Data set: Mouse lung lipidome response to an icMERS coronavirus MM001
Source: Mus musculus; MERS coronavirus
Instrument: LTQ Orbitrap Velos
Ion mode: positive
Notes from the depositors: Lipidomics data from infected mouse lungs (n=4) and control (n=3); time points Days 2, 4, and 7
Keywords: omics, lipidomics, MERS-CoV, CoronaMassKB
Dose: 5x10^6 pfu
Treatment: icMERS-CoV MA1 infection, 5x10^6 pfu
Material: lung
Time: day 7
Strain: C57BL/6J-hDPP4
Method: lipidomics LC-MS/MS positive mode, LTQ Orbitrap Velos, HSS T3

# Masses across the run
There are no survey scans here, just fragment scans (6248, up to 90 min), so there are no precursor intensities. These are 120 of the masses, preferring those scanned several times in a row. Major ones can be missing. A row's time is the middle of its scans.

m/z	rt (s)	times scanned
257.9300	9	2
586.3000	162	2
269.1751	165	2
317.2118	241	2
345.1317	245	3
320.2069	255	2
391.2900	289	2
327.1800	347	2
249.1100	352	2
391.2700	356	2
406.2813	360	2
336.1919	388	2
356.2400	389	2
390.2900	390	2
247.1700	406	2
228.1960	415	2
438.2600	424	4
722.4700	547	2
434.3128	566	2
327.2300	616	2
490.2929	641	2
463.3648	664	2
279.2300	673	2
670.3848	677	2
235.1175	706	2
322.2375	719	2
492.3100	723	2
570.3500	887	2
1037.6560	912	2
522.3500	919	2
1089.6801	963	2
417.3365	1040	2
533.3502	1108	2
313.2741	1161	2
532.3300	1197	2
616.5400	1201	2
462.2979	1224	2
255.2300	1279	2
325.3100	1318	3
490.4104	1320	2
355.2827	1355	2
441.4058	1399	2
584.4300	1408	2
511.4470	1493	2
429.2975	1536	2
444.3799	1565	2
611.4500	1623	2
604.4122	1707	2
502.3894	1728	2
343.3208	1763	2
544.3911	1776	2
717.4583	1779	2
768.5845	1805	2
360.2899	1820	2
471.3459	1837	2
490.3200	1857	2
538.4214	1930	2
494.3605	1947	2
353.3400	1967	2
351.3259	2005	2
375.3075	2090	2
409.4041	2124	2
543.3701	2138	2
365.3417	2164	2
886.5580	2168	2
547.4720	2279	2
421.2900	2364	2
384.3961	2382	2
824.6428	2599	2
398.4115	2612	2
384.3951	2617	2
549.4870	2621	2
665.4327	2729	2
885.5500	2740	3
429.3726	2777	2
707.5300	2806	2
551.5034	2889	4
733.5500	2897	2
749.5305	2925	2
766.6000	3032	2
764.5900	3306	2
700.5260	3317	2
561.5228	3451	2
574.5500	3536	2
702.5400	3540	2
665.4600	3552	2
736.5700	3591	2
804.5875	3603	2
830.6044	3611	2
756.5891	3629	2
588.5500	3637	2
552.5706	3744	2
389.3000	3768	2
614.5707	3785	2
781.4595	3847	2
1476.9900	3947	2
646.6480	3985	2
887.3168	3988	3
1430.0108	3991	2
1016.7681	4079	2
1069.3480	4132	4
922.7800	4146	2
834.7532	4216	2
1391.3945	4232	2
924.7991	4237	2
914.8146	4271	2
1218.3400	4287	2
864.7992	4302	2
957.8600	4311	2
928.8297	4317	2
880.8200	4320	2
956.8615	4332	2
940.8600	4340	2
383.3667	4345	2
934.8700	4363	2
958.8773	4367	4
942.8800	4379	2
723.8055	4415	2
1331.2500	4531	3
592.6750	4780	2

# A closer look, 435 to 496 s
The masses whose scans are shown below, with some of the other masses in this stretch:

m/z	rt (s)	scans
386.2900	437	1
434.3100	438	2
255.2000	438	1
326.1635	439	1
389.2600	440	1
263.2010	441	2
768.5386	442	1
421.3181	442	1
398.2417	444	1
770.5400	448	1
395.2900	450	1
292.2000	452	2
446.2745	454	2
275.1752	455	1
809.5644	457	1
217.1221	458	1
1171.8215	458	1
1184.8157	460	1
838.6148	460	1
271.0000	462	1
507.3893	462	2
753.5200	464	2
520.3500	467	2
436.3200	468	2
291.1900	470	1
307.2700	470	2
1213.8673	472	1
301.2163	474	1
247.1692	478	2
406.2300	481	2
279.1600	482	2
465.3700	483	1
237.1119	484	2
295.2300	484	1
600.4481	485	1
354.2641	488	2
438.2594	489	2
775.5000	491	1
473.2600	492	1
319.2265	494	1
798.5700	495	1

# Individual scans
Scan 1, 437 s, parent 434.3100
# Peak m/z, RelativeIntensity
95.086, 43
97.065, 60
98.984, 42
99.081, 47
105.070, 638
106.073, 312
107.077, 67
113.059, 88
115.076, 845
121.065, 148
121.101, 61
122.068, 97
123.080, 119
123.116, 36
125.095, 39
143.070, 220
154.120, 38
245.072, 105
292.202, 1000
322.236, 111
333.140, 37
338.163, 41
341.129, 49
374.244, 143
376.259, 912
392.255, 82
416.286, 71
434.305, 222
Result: Low-mass fragments fit 121.101 C9H13+, 105.070 C8H9+.

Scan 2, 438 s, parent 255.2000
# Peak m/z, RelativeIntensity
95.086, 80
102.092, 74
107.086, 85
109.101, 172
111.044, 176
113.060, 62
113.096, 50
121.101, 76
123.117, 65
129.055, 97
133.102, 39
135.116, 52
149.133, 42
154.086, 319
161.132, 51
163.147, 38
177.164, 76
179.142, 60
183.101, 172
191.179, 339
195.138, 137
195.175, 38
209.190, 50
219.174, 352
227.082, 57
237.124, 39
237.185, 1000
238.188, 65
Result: Unknown.

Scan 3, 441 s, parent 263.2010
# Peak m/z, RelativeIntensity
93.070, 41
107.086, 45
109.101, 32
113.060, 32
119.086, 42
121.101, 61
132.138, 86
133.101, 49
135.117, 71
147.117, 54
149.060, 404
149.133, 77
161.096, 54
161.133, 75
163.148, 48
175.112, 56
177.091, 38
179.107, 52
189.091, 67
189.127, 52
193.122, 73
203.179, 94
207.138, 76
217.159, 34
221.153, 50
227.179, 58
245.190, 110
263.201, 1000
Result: Precursor loses H2O to 245.190, 2 H2O to 227.179, C4H8 to 207.138, C2H4O2 to 203.179. Fragments: 245.190 C17H25O+, 203.179 C15H23+, 149.060 C9H9O2+. Tentatively the lipid FA 17:4 (C17H26O2, [M+H]+). (p = 0.69)

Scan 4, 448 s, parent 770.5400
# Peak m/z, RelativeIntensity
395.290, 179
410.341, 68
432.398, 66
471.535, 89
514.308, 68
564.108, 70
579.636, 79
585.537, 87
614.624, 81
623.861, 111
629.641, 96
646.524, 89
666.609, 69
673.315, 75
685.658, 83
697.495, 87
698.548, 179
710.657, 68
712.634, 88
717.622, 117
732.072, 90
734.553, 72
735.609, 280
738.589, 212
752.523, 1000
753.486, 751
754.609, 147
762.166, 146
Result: Ion formula probably C42H76NO11+.

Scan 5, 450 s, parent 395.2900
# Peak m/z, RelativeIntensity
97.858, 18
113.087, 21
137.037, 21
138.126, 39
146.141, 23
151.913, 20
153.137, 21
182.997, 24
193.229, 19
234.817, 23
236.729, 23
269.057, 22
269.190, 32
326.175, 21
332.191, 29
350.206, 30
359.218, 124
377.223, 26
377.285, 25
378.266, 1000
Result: Precursor loses NH3 to 378.266. Ion formula probably C22H39N2O4+. (p = 0.77)

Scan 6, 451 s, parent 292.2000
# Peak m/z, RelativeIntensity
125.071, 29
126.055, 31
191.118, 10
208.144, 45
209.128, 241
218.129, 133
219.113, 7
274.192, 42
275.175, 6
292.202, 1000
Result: Assigned product ions: 218.129 C12H16N3O+, 209.128 C11H17N2O2+. Ion C16H26N3O2+, likely [M+H]+ of C16H25N3O2; structure open. (p = 0.98) Class: Organonitrogen compounds.

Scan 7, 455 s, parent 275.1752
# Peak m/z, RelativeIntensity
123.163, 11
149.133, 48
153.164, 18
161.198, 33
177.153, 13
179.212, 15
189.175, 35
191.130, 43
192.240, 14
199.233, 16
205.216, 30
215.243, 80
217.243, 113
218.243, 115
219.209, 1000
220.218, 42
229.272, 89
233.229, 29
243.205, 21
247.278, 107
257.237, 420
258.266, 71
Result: Elutes with scan 6, and the two masses fit one molecule, C16H25N3O2, as [M+H]+ there and [M+H-NH3]+ here. The ion is then C16H23N2O2+.

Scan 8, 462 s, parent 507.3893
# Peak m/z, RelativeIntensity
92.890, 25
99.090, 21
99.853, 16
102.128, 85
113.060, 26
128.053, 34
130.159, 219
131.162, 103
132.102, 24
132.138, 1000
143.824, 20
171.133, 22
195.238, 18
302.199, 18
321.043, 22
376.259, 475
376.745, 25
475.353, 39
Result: Low-mass fragments fit 132.138 C7H18NO+, 130.159 C8H20N+, 102.128 C6H16N+. Formula candidates: C28H51N4O4+, score 0.11.

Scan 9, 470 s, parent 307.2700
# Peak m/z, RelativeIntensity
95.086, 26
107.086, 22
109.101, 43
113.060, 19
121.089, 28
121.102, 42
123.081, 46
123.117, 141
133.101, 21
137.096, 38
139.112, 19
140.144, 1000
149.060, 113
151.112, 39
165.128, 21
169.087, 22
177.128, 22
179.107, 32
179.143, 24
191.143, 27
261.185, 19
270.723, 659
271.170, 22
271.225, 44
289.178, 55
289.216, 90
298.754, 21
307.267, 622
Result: Low-mass fragments fit 140.144 C9H18N+.

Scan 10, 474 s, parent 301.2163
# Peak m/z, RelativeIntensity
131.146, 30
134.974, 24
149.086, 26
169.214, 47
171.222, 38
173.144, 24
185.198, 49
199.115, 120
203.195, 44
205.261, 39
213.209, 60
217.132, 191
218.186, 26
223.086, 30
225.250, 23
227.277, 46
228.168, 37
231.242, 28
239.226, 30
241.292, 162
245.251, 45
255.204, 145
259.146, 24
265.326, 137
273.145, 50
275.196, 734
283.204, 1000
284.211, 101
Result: Ion formula probably C20H29O2+. Some main peaks are unassigned, so the spectrum may be mixed.

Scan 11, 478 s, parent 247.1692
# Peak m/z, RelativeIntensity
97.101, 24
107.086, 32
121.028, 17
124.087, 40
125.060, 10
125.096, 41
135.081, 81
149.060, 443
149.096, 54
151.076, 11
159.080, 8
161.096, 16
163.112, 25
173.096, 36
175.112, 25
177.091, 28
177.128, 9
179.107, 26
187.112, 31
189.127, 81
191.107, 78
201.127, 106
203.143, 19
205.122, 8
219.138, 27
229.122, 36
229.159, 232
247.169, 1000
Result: Peaks explained: 229.159 C16H21O+, 201.127 C14H17O+, 189.127 C13H17O+, 149.060 C9H9O2+. The ion is C16H23O2+. (p = 1.00)

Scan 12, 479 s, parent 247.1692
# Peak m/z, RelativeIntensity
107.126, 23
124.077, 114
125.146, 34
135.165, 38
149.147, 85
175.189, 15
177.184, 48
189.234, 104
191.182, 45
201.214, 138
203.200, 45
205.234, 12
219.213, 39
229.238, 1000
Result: The ion is C16H23O2+. A better scan would help confirm this. Some main peaks are unassigned, so the spectrum may be mixed.

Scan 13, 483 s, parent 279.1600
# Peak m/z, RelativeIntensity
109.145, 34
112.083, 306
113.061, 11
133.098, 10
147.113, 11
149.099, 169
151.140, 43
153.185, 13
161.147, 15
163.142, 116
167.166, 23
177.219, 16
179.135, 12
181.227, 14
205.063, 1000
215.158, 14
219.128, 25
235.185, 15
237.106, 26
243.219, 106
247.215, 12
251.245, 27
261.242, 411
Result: Ion formula probably C16H23O4+. A better scan would help confirm this. Some main peaks are unassigned, so the spectrum may be mixed.

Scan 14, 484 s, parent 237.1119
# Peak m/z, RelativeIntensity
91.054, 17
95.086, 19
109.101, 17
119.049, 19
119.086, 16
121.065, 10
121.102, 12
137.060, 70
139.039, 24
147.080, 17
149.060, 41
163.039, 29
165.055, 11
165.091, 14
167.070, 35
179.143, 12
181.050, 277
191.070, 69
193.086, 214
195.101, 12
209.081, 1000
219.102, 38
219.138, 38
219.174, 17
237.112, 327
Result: Precursor loses C2H4 to 209.081, C4H8 to 181.050. Peaks explained: 209.081 C11H13O4+, 193.086 C11H13O3+, 191.070 C11H11O3+, 181.050 C9H9O4+, 149.060 C9H9O2+, 137.060 C8H9O2+. Ion C13H17O4+, likely [M+H]+ of C13H16O4; structure open. (p = 0.76)

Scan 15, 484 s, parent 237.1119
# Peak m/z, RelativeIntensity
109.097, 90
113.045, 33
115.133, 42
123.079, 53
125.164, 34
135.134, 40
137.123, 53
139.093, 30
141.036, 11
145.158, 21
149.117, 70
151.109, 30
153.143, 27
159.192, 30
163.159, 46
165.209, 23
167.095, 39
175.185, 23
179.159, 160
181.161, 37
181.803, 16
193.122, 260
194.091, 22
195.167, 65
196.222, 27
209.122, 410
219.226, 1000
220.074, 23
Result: Precursor loses CO2 to 193.122. The ion is C13H17O4+. A better scan would help confirm this. Some main peaks are unassigned, so the spectrum may be mixed.

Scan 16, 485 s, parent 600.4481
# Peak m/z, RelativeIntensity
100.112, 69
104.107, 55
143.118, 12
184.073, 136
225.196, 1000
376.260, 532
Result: Low-mass fragments fit 104.107 C5H14NO+, 100.112 C6H14N+.

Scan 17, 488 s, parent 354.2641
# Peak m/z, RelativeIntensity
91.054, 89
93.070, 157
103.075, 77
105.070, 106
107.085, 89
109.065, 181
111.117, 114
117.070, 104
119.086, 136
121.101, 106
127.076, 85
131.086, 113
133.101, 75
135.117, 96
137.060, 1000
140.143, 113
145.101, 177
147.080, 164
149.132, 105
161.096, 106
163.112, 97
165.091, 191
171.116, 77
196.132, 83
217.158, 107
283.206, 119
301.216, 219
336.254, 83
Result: Fragment formulas: 301.216 C20H29O2+, 165.091 C10H13O2+, 147.080 C10H11O+, 145.101 C11H13+, 137.060 C8H9O2+, 109.065 C7H9O+. Ion formula probably C20H36NO4+. (p = 0.67)

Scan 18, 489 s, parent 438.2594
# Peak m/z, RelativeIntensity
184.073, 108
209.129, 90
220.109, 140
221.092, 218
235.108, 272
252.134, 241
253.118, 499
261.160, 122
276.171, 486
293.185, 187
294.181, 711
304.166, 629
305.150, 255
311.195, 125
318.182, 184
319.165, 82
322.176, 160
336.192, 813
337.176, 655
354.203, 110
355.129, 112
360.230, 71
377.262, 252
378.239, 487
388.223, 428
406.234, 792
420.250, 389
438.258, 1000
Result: Precursor loses H2O to 420.250, CH4O to 406.234, C2H4O2 to 378.239. Peaks explained: 406.234 C21H32N3O5+, 336.192 C17H26N3O4+, 294.181 C15H24N3O3+. Ion C22H36N3O6+, likely [M+H]+ of C22H35N3O6; structure open. (p = 0.88)

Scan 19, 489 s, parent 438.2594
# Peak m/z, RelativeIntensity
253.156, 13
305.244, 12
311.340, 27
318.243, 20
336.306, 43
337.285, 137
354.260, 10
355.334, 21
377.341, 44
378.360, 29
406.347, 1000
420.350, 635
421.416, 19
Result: Ion formula probably C22H36N3O6+. A better scan would help confirm this. Some main peaks are unassigned, so the spectrum may be mixed.

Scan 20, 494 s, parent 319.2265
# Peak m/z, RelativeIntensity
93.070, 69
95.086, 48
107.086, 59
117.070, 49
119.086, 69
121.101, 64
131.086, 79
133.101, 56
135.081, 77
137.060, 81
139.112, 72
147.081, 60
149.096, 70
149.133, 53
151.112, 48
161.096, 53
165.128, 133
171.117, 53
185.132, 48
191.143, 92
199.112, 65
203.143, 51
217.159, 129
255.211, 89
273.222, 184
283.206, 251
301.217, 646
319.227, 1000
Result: Fragment formulas: 301.217 C20H29O2+, 283.206 C20H27O+, 273.222 C19H29O+, 217.159 C15H21O+, 191.143 C13H19O+, 165.128 C11H17O+. The ion is C20H31O3+. (p = 1.00)

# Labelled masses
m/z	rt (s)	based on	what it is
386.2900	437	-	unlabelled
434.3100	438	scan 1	unlabelled
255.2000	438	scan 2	unlabelled
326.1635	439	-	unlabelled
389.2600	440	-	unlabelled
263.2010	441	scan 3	tentatively FA 17:4, C17H26O2 [M+H]+
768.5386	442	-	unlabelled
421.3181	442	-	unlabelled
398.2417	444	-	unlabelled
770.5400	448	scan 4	tentatively C42H76NO11+
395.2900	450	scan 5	tentatively C22H39N2O4+
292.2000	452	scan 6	probably C16H25N3O2 [M+H]+
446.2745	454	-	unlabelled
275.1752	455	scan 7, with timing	probably [M+H-NH3]+ of the molecule that gives 292.2000 (C16H25N3O2)
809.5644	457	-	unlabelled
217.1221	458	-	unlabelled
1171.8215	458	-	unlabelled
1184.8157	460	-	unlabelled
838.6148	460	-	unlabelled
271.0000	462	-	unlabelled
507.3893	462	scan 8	unlabelled
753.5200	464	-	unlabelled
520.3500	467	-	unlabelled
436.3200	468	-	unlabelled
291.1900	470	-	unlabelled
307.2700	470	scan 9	unlabelled
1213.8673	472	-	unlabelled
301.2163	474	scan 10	tentatively C20H29O2+ (the spectrum may be mixed)
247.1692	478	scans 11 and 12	C16H23O2+
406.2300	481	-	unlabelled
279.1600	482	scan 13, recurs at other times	tentatively C16H23O4+ (the spectrum may be mixed) (perhaps background, or a peak's tail)
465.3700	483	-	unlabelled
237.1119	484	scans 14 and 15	probably C13H16O4 [M+H]+
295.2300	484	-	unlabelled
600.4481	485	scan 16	unlabelled
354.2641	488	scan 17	tentatively C20H36NO4+
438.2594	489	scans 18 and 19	probably C22H35N3O6 [M+H]+
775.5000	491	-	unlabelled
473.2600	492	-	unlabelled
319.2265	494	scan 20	C20H31O3+
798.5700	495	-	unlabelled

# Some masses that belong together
- At 452 s, 2 masses probably come from one molecule, C16H25N3O2: 292.2000 [M+H]+ and 275.1752 [M+H-NH3]+.